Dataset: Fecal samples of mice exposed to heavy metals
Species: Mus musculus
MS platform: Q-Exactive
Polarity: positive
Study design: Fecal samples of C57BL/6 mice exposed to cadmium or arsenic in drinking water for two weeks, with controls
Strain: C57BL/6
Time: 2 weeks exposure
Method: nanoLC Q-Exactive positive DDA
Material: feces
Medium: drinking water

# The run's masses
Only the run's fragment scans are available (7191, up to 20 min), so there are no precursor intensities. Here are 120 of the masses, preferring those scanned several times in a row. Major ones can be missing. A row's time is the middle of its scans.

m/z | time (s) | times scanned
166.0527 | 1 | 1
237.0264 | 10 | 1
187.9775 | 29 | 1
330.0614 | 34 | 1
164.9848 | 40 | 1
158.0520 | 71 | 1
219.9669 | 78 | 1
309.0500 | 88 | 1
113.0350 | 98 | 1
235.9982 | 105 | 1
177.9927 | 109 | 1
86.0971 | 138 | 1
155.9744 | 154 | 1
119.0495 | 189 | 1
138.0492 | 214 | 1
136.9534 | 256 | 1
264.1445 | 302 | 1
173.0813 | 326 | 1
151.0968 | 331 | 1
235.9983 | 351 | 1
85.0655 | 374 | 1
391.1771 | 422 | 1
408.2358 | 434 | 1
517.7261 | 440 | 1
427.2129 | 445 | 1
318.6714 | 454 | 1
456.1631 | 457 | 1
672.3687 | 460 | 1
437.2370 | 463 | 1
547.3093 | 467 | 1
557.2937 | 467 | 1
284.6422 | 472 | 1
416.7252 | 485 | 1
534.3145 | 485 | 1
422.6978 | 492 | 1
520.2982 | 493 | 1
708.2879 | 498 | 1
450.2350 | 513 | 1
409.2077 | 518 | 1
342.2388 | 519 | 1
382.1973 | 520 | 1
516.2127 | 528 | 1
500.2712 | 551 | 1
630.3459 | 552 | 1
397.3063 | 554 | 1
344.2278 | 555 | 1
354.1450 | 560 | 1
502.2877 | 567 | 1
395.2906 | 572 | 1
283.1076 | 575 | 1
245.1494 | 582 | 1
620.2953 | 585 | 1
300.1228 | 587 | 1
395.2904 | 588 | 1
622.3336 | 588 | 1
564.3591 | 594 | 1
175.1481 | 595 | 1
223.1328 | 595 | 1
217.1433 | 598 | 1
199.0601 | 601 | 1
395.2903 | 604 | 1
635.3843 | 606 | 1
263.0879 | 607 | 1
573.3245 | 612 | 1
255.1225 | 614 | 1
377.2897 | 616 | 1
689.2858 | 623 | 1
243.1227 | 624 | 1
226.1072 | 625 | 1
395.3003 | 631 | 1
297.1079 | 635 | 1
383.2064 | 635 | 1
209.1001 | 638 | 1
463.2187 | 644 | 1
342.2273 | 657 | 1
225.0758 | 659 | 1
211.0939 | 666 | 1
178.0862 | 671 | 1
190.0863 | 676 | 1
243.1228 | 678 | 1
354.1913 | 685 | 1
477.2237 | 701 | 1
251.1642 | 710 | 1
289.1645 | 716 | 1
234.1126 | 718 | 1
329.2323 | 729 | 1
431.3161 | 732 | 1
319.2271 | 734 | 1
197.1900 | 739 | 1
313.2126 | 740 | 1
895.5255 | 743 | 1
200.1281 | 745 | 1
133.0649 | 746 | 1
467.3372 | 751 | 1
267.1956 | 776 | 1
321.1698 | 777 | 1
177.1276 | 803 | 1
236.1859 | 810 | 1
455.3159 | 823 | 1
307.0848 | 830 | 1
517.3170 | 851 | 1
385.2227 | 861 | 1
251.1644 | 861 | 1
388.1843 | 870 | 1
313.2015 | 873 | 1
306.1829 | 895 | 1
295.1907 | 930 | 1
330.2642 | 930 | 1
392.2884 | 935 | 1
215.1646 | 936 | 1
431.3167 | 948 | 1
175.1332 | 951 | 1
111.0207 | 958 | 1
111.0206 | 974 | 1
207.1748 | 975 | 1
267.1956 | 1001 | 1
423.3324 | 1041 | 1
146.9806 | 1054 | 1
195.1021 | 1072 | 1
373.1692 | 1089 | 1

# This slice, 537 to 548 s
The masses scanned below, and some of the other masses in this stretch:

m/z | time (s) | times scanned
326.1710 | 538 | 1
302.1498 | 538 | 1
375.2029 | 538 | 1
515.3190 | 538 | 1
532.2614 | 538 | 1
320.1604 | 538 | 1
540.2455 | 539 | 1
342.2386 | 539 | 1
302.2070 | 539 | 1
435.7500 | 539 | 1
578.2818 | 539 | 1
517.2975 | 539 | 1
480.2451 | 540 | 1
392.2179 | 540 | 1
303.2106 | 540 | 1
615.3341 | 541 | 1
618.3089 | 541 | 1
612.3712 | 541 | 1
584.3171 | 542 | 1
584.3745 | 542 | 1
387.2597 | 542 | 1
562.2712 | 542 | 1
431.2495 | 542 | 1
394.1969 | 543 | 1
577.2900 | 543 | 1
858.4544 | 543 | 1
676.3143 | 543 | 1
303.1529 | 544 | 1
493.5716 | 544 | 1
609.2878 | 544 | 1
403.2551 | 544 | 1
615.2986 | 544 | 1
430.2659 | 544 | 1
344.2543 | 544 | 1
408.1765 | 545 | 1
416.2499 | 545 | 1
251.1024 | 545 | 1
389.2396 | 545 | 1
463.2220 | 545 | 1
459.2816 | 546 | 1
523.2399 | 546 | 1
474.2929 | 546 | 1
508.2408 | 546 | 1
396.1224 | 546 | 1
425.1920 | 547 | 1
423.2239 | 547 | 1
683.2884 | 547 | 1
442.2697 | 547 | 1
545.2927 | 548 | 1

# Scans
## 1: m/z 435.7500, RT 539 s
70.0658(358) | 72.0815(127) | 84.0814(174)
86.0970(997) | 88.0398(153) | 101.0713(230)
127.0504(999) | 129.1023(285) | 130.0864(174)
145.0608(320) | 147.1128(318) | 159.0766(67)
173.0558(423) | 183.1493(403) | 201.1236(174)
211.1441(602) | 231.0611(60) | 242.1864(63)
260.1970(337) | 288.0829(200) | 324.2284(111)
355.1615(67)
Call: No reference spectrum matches. Formula: undetermined. Low-mass fragments fit 173.0558 C6H9N2O4+, 159.0766 C6H11N2O3+, 147.1128 C6H15N2O2+, 145.0608 C5H9N2O3+, 127.0504 C5H7N2O2+, 101.0713 C4H9N2O+, 88.0398 C3H6NO2+, 86.0970 C5H12N+, 84.0814 C5H10N+, 72.0815 C4H10N+, 70.0658 C4H8N+. Often a marker: 86.0970 (leucine or isoleucine immonium), 84.0814 (lysine or pipecolate immonium), 70.0658 (proline immonium); isomers are possible.

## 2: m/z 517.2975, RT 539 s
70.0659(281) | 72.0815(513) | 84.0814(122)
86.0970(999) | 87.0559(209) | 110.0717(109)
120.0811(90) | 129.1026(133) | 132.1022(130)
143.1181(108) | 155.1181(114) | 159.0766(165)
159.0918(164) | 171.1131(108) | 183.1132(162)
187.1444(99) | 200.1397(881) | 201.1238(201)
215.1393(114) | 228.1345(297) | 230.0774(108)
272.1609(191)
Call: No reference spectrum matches. Formula: undetermined. Low-mass fragments fit 159.0918 C10H11N2+, 159.0766 C6H11N2O3+, 120.0811 C8H10N+, 110.0717 C5H8N3+, 87.0559 C3H7N2O+, 86.0970 C5H12N+, 84.0814 C5H10N+, 72.0815 C4H10N+, 70.0659 C4H8N+. Often a marker: 159.0918 (tryptophan immonium), 86.0970 (leucine or isoleucine immonium), 70.0659 (proline immonium); isomers are possible.

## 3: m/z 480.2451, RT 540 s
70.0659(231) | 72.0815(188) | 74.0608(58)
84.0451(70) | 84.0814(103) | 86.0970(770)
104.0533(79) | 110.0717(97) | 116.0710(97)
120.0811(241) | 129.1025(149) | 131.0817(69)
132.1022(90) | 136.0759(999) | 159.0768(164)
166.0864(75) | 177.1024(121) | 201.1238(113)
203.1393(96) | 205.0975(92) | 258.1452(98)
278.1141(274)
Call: Tentative composition C22H34N5O7+. This scan alone may not settle the call.
Assigned peaks:
m/z 278.1141 C13H16N3O4+
m/z 258.1452 C11H20N3O4+
m/z 205.0975 C11H13N2O2+
m/z 203.1393 C9H19N2O3+
m/z 201.1238 C9H17N2O3+
m/z 177.1024 C10H13N2O+
m/z 166.0864 C9H12NO2+
m/z 159.0768 C6H11N2O3+
m/z 136.0759 C8H10NO+
m/z 132.1022 C6H14NO2+
m/z 131.0817 C5H11N2O2+
m/z 129.1025 C6H13N2O+
m/z 120.0811 C8H10N+
m/z 116.0710 C5H10NO2+
m/z 110.0717 C5H8N3+
m/z 86.0970 C5H12N+
m/z 84.0814 C5H10N+
m/z 84.0451 C4H6NO+
m/z 74.0608 C3H8NO+
m/z 72.0815 C4H10N+
m/z 70.0659 C4H8N+

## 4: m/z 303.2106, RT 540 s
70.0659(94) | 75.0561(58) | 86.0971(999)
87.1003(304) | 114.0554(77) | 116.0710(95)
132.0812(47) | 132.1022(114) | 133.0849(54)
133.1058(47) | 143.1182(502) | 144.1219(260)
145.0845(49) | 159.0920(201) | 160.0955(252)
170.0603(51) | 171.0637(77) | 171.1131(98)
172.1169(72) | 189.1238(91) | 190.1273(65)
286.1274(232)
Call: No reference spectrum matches. Formula: undetermined. Low-mass fragments fit 116.0710 C5H10NO2+, 114.0554 C5H8NO2+, 86.0971 C5H12N+, 75.0561 C2H7N2O+, 70.0659 C4H8N+. Often a marker: 86.0971 (leucine or isoleucine immonium); isomers are possible.

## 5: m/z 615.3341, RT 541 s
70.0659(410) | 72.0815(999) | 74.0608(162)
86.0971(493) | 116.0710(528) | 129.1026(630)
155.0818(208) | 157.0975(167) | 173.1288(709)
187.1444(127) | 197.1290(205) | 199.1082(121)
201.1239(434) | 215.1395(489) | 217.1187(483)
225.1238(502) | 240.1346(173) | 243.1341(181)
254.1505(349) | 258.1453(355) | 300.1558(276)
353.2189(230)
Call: Likely formula C27H46N6O10 ([M+H]+, ion C27H47N6O10+).
Assigned peaks:
m/z 300.1558 C13H22N3O5+
m/z 258.1453 C11H20N3O4+
m/z 254.1505 C12H20N3O3+
m/z 243.1341 C11H19N2O4+
m/z 240.1346 C11H18N3O3+
m/z 225.1238 C11H17N2O3+
m/z 217.1187 C9H17N2O4+
m/z 215.1395 C10H19N2O3+
m/z 201.1239 C9H17N2O3+
m/z 199.1082 C9H15N2O3+
m/z 197.1290 C10H17N2O2+
m/z 187.1444 C9H19N2O2+
m/z 173.1288 C8H17N2O2+
m/z 157.0975 C7H13N2O2+
m/z 155.0818 C7H11N2O2+
m/z 129.1026 C6H13N2O+
m/z 116.0710 C5H10NO2+
m/z 86.0971 C5H12N+
m/z 74.0608 C3H8NO+
m/z 72.0815 C4H10N+
m/z 70.0659 C4H8N+

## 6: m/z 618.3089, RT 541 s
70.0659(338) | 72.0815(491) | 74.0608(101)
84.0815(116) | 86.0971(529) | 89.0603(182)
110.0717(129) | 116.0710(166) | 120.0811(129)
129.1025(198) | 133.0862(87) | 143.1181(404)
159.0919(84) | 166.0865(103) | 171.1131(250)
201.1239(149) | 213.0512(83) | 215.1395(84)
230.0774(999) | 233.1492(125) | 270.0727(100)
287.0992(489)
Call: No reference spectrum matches. Formula: undetermined. Low-mass fragments fit 159.0919 C10H11N2+, 120.0811 C8H10N+, 116.0710 C5H10NO2+, 110.0717 C5H8N3+, 89.0603 C4H9O2+, 86.0971 C5H12N+, 84.0815 C5H10N+, 74.0608 C3H8NO+, 72.0815 C4H10N+, 70.0659 C4H8N+. Often a marker: 89.0603 (polyethylene glycol unit), 70.0659 (proline immonium); isomers are possible.

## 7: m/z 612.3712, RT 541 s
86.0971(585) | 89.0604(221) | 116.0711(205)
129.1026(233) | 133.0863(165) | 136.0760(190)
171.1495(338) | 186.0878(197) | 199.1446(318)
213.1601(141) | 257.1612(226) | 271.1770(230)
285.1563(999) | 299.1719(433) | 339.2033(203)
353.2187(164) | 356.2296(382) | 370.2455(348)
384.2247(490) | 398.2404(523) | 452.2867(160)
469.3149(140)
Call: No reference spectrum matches. Formula: undetermined. Low-mass fragments fit 116.0711 C5H10NO2+, 89.0604 C4H9O2+, 86.0971 C5H12N+. Often a marker: 89.0604 (polyethylene glycol unit), 86.0971 (leucine or isoleucine immonium); isomers are possible.

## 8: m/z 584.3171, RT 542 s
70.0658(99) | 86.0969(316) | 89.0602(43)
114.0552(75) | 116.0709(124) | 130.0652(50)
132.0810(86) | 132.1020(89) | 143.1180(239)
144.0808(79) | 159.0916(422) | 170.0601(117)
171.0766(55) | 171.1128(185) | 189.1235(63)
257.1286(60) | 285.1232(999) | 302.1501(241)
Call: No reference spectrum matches. Formula: undetermined. Low-mass fragments fit 171.0766 C7H11N2O3+, 159.0916 C10H11N2+, 144.0808 C10H10N+, 132.0810 C9H10N+, 116.0709 C5H10NO2+, 114.0552 C5H8NO2+, 86.0969 C5H12N+, 70.0658 C4H8N+. Often a marker: 159.0916 (tryptophan immonium), 86.0969 (leucine or isoleucine immonium); isomers are possible.

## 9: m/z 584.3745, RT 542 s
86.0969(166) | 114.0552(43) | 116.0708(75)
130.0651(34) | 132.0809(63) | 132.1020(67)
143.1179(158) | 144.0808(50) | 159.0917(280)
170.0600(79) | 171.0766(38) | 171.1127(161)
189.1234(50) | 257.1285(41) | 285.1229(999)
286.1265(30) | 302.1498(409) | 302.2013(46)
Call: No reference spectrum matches. Formula: undetermined. Low-mass fragments fit 159.0917 C10H11N2+, 144.0808 C10H10N+, 132.0809 C9H10N+, 116.0708 C5H10NO2+, 86.0969 C5H12N+. Often a marker: 159.0917 (tryptophan immonium), 86.0969 (leucine or isoleucine immonium); isomers are possible.

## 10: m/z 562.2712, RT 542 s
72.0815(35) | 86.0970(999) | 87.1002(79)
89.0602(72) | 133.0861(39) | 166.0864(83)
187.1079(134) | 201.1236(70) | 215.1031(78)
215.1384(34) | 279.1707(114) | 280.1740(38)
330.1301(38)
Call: Likely formula C23H39N5O11 ([M+H]+, ion C23H40N5O11+). This scan alone may not settle the call.
Assigned peaks:
m/z 279.1707 C15H23N2O3+
m/z 215.1031 C9H15N2O4+
m/z 201.1236 C9H17N2O3+
m/z 187.1079 C8H15N2O3+
m/z 166.0864 C9H12NO2+
m/z 89.0602 C4H9O2+
m/z 86.0970 C5H12N+

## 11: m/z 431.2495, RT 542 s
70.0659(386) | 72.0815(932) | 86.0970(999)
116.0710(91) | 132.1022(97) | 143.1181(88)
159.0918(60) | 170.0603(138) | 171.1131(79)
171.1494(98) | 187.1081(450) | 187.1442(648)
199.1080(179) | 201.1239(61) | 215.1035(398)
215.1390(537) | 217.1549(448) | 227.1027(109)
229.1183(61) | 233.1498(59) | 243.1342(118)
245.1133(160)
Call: Likely formula C19H34N4O7 ([M+H]+, ion C19H35N4O7+). This scan alone may not settle the call.
Assigned peaks:
m/z 245.1133 C10H17N2O5+
m/z 243.1342 C11H19N2O4+
m/z 233.1498 C10H21N2O4+
m/z 229.1183 C10H17N2O4+
m/z 227.1027 C10H15N2O4+
m/z 217.1549 C10H21N2O3+
m/z 215.1390 C10H19N2O3+
m/z 215.1035 C9H15N2O4+
m/z 201.1239 C9H17N2O3+
m/z 199.1080 C9H15N2O3+
m/z 187.1442 C9H19N2O2+
m/z 187.1081 C8H15N2O3+
m/z 171.1494 C9H19N2O+
m/z 171.1131 C8H15N2O2+
m/z 170.0603 C11H8NO+
m/z 159.0918 C10H11N2+
m/z 143.1181 C7H15N2O+
m/z 132.1022 C6H14NO2+
m/z 116.0710 C5H10NO2+
m/z 86.0970 C5H12N+
m/z 72.0815 C4H10N+
m/z 70.0659 C4H8N+

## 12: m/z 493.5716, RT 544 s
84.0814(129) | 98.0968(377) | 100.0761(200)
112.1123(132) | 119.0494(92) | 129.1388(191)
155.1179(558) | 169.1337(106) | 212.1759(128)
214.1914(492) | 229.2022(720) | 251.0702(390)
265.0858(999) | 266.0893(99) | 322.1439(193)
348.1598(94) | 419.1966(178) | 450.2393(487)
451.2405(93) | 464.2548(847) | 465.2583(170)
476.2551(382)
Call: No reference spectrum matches. Formula: undetermined. Low-mass fragments fit 129.1388 C7H17N2+, 112.1123 C7H14N+, 100.0761 C5H10NO+, 98.0968 C6H12N+, 84.0814 C5H10N+.

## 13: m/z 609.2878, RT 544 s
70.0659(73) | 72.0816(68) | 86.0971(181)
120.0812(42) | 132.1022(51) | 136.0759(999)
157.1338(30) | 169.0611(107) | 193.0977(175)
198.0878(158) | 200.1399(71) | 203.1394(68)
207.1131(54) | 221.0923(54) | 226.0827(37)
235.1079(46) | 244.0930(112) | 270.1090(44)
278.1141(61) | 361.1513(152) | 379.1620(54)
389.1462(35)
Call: Likely formula C27H40N6O10 ([M+H]+, ion C27H41N6O10+). Class: Polypeptides.
Assigned peaks:
m/z 278.1141 C13H16N3O4+
m/z 270.1090 C11H16N3O5+
m/z 244.0930 C9H14N3O5+
m/z 235.1079 C12H15N2O3+
m/z 221.0923 C11H13N2O3+
m/z 207.1131 C11H15N2O2+
m/z 203.1394 C9H19N2O3+
m/z 200.1399 C9H18N3O2+
m/z 198.0878 C8H12N3O3+
m/z 193.0977 C10H13N2O2+
m/z 169.0611 C7H9N2O3+
m/z 136.0759 C8H10NO+
m/z 132.1022 C6H14NO2+
m/z 120.0812 C8H10N+
m/z 86.0971 C5H12N+
m/z 72.0816 C4H10N+
m/z 70.0659 C4H8N+

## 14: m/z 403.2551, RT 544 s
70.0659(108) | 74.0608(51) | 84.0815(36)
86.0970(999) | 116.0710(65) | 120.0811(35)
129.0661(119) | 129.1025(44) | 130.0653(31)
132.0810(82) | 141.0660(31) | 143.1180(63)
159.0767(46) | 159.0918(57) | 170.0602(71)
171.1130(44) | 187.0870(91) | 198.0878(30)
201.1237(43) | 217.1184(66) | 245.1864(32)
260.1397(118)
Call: Tentative composition C18H35N4O6+. This scan alone may not settle the call.
Assigned peaks:
m/z 217.1184 C9H17N2O4+
m/z 201.1237 C9H17N2O3+
m/z 187.0870 C11H11N2O+
m/z 171.1130 C8H15N2O2+
m/z 170.0602 C11H8NO+
m/z 159.0918 C10H11N2+
m/z 159.0767 C6H11N2O3+
m/z 143.1180 C7H15N2O+
m/z 132.0810 C9H10N+
m/z 129.1025 C6H13N2O+
m/z 129.0661 C5H9N2O2+
m/z 116.0710 C5H10NO2+
m/z 86.0970 C5H12N+
m/z 74.0608 C3H8NO+
m/z 70.0659 C4H8N+

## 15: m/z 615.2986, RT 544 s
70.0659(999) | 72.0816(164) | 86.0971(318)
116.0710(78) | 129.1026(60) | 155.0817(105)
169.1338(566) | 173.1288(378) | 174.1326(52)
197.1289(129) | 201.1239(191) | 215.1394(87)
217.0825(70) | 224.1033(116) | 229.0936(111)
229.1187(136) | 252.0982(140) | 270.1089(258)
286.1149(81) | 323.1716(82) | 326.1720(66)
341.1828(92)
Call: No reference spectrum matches. Formula: undetermined. Low-mass fragments fit 116.0710 C5H10NO2+, 86.0971 C5H12N+, 72.0816 C4H10N+, 70.0659 C4H8N+. Often a marker: 86.0971 (leucine or isoleucine immonium), 70.0659 (proline immonium); isomers are possible.

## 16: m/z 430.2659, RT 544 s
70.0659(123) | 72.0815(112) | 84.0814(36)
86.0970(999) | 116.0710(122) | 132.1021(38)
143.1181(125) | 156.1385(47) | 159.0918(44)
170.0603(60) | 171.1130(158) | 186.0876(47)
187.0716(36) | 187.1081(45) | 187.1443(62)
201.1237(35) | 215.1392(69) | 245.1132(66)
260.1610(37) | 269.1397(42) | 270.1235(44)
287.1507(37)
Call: Tentative composition C19H36N5O6+.
Assigned peaks:
m/z 269.1397 C14H21O5+
m/z 215.1392 C10H19N2O3+
m/z 187.1443 C9H19N2O2+
m/z 187.1081 C8H15N2O3+
m/z 186.0876 C7H12N3O3+
m/z 171.1130 C8H15N2O2+
m/z 170.0603 C11H8NO+
m/z 159.0918 C10H11N2+
m/z 156.1385 C9H18NO+
m/z 143.1181 C7H15N2O+
m/z 116.0710 C5H10NO2+
m/z 86.0970 C5H12N+
m/z 72.0815 C4H10N+
m/z 70.0659 C4H8N+

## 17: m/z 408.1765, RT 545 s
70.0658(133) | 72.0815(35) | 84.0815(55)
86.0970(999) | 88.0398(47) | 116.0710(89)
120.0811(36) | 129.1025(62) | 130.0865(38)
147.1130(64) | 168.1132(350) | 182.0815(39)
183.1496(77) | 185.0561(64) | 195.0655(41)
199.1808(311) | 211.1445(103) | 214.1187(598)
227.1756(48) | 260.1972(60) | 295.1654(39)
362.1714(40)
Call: Likely formula C19H25N3O7 ([M+H]+, ion C19H26N3O7+). This scan alone may not settle the call.
Ranked candidates for C19H25N3O7 [M+H]+:
9% NC(CCC(=O)NC(Cc1ccc(O)cc1)C(=O)N1CCCC1C(=O)O)C(=O)O (in silico)
3% Tyr-Glu-Pro, NC(Cc1ccc(O)cc1)C(=O)NC(CCC(=O)O)C(=O)N1CCCC1C(=O)O
88% something else
Assigned peaks:
m/z 214.1187 C9H16N3O3+
m/z 211.1445 C11H19N2O2+
m/z 195.0655 C10H11O4+
m/z 185.0561 C7H9N2O4+
m/z 183.1496 C10H19N2O+
m/z 168.1132 C8H14N3O+
m/z 147.1130 C6H15N2O2+
m/z 129.1025 C6H13N2O+
m/z 116.0710 C5H10NO2+
m/z 88.0398 C3H6NO2+
m/z 86.0970 C5H12N+
m/z 84.0815 C5H10N+
m/z 70.0658 C4H8N+

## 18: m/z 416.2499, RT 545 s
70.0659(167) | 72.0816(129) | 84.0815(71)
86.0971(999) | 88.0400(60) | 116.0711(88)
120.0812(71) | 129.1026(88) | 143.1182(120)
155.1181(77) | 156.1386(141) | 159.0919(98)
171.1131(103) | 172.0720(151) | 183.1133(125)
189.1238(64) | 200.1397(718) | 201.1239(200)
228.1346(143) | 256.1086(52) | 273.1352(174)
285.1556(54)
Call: Likely formula C18H33N5O6 ([M+H]+, ion C18H34N5O6+). Class: Polypeptides.
Assigned peaks:
m/z 285.1556 C12H21N4O4+
m/z 273.1352 C13H21O6+
m/z 228.1346 C10H18N3O3+
m/z 201.1239 C9H17N2O3+
m/z 200.1397 C9H18N3O2+
m/z 189.1238 C8H17N2O3+
m/z 183.1133 C9H15N2O2+
m/z 172.0720 C6H10N3O3+
m/z 171.1131 C8H15N2O2+
m/z 159.0919 C10H11N2+
m/z 156.1386 C9H18NO+
m/z 155.1181 C8H15N2O+
m/z 143.1182 C7H15N2O+
m/z 129.1026 C6H13N2O+
m/z 120.0812 C8H10N+
m/z 116.0711 C5H10NO2+
m/z 88.0400 C3H6NO2+
m/z 86.0971 C5H12N+
m/z 84.0815 C5H10N+
m/z 72.0816 C4H10N+
m/z 70.0659 C4H8N+

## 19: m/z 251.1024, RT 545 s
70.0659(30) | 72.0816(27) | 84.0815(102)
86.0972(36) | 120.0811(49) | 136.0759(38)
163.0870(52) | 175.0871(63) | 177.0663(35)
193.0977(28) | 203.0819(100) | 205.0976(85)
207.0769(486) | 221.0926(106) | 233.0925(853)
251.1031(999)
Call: Ion formula C12H15N2O4+; adduct and structure open.
Assigned peaks:
m/z 251.1031 C12H15N2O4+ precursor
m/z 233.0925 C12H13N2O3+ (loss of H2O)
m/z 221.0926 C11H13N2O3+ (loss of CH2O)
m/z 207.0769 C10H11N2O3+ (loss of C2H4O)
m/z 205.0976 C11H13N2O2+ (loss of CH2O2)
m/z 203.0819 C11H11N2O2+ (loss of CH4O2)
m/z 177.0663 C9H9N2O2+ (loss of C3H6O2)
m/z 175.0871 C10H11N2O+ (loss of C2H4O3)
m/z 163.0870 C9H11N2O+ (loss of C3H4O3)
m/z 136.0759 C8H10NO+
m/z 120.0811 C8H10N+
m/z 84.0815 C5H10N+

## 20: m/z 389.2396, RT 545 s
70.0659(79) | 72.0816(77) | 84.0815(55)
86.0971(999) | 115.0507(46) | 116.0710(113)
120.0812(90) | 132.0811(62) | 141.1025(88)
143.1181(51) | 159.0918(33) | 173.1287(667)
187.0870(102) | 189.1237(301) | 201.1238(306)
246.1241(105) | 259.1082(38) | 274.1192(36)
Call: Likely formula C17H32N4O6 ([M+H]+, ion C17H33N4O6+). Class: Polypeptides.
Assigned peaks:
m/z 201.1238 C9H17N2O3+
m/z 189.1237 C8H17N2O3+
m/z 187.0870 C11H11N2O+
m/z 173.1287 C8H17N2O2+
m/z 143.1181 C7H15N2O+
m/z 141.1025 C7H13N2O+
m/z 132.0811 C9H10N+
m/z 120.0812 C8H10N+
m/z 116.0710 C5H10NO2+
m/z 115.0507 C4H7N2O2+
m/z 86.0971 C5H12N+
m/z 84.0815 C5H10N+
m/z 72.0816 C4H10N+
m/z 70.0659 C4H8N+

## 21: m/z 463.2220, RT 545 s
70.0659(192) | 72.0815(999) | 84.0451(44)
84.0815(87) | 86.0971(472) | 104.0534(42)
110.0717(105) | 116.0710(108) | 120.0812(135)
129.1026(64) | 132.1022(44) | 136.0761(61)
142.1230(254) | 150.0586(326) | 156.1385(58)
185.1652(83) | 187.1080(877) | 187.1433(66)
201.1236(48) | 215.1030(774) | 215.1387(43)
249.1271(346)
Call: Likely formula C19H34N4O7S ([M+H]+, ion C19H35N4O7S+).
Assigned peaks:
m/z 215.1030 C9H15N2O4+
m/z 201.1236 C9H17N2O3+
m/z 187.1080 C8H15N2O3+
m/z 185.1652 C10H21N2O+
m/z 156.1385 C9H18NO+
m/z 150.0586 C5H12NO2S+
m/z 142.1230 C8H16NO+
m/z 136.0761 C8H10NO+
m/z 132.1022 C6H14NO2+
m/z 129.1026 C6H13N2O+
m/z 120.0812 C8H10N+
m/z 116.0710 C5H10NO2+
m/z 110.0717 C5H8N3+
m/z 104.0534 C4H10NS+
m/z 86.0971 C5H12N+
m/z 84.0815 C5H10N+
m/z 84.0451 C4H6NO+
m/z 72.0815 C4H10N+
m/z 70.0659 C4H8N+

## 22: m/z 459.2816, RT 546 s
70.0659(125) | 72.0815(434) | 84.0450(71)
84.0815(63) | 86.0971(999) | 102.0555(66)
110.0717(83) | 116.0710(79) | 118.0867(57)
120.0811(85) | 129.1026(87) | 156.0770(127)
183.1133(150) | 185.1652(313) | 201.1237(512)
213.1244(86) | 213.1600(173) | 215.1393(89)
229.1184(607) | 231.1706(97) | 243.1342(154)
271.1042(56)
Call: Likely formula C21H38N4O7 ([M+H]+, ion C21H39N4O7+). Class: Polypeptides.
Ranked candidates for C21H38N4O7 [M+H]+:
16% CC(C)CC(NC(=O)C(NC(=O)C(N)CCC(=O)O)C(C)C)C(=O)NC(C(=O)O)C(C)C (in silico)
84% something else
Assigned peaks:
m/z 271.1042 C10H15N4O5+
m/z 243.1342 C11H19N2O4+
m/z 231.1706 C11H23N2O3+
m/z 229.1184 C10H17N2O4+
m/z 215.1393 C10H19N2O3+
m/z 213.1600 C11H21N2O2+
m/z 213.1244 C10H17N2O3+
m/z 201.1237 C9H17N2O3+
m/z 185.1652 C10H21N2O+
m/z 183.1133 C9H15N2O2+
m/z 156.0770 C6H10N3O2+
m/z 129.1026 C6H13N2O+
m/z 120.0811 C8H10N+
m/z 118.0867 C5H12NO2+
m/z 116.0710 C5H10NO2+
m/z 110.0717 C5H8N3+
m/z 102.0555 C4H8NO2+
m/z 86.0971 C5H12N+
m/z 84.0815 C5H10N+
m/z 84.0450 C4H6NO+
m/z 72.0815 C4H10N+
m/z 70.0659 C4H8N+

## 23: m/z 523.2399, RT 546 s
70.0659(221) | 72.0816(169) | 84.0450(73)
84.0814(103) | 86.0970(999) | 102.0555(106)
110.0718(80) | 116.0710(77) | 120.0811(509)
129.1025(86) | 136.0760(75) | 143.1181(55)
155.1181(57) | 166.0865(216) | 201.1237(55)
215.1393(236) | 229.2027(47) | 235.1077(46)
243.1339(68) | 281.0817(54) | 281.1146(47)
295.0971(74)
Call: Likely formula C24H34N4O9 ([M+H]+, ion C24H35N4O9+).
Assigned peaks:
m/z 281.1146 C13H17N2O5+
m/z 281.0817 C17H13O4+
m/z 243.1339 C11H19N2O4+
m/z 235.1077 C12H15N2O3+
m/z 229.2027 C11H25N4O+
m/z 215.1393 C10H19N2O3+
m/z 201.1237 C9H17N2O3+
m/z 166.0865 C9H12NO2+
m/z 155.1181 C8H15N2O+
m/z 143.1181 C7H15N2O+
m/z 136.0760 C8H10NO+
m/z 129.1025 C6H13N2O+
m/z 120.0811 C8H10N+
m/z 116.0710 C5H10NO2+
m/z 110.0718 C5H8N3+
m/z 102.0555 C4H8NO2+
m/z 86.0970 C5H12N+
m/z 84.0814 C5H10N+
m/z 84.0450 C4H6NO+
m/z 72.0816 C4H10N+
m/z 70.0659 C4H8N+

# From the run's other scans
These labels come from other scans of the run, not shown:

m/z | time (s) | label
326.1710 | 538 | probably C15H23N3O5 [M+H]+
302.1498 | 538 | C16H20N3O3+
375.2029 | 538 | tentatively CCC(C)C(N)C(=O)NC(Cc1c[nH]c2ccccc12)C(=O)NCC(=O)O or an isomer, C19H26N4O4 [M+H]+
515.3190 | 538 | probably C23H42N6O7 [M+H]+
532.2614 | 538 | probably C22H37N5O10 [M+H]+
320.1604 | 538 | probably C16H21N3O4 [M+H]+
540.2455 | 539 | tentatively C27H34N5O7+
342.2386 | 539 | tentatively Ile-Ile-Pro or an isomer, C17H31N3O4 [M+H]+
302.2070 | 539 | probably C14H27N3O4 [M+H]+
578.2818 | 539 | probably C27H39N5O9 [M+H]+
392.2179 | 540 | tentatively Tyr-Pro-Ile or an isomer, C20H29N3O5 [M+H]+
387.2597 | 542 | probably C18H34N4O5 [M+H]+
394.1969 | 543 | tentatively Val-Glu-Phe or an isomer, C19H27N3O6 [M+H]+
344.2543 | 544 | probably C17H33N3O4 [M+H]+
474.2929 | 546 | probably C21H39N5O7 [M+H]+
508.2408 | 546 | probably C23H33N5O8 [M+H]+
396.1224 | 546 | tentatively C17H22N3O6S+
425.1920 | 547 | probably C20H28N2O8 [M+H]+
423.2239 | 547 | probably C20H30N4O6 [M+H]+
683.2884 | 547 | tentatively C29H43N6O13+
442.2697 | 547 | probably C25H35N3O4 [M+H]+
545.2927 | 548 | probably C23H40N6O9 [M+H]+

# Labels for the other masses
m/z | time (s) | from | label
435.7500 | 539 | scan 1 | unknown
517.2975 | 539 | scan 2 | unknown
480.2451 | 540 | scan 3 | tentatively C22H34N5O7+
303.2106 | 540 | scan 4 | unknown
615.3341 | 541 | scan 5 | probably C27H46N6O10 [M+H]+
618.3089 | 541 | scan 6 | unknown
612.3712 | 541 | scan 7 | unknown
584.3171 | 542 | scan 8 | unknown
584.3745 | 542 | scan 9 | unknown
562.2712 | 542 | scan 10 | probably C23H39N5O11 [M+H]+
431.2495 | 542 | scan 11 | probably C19H34N4O7 [M+H]+
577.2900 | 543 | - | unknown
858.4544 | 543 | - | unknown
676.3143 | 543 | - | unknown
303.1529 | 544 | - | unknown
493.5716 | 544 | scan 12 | unknown
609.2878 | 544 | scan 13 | probably C27H40N6O10 [M+H]+
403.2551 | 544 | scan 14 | tentatively C18H35N4O6+
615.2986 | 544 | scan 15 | unknown
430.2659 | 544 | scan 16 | tentatively C19H36N5O6+
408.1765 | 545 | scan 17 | probably C19H25N3O7 [M+H]+
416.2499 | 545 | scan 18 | probably C18H33N5O6 [M+H]+
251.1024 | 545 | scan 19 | C12H15N2O4+
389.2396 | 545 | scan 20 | probably C17H32N4O6 [M+H]+
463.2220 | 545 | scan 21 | probably C19H34N4O7S [M+H]+
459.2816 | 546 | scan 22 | probably C21H38N4O7 [M+H]+
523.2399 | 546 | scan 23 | probably C24H34N4O9 [M+H]+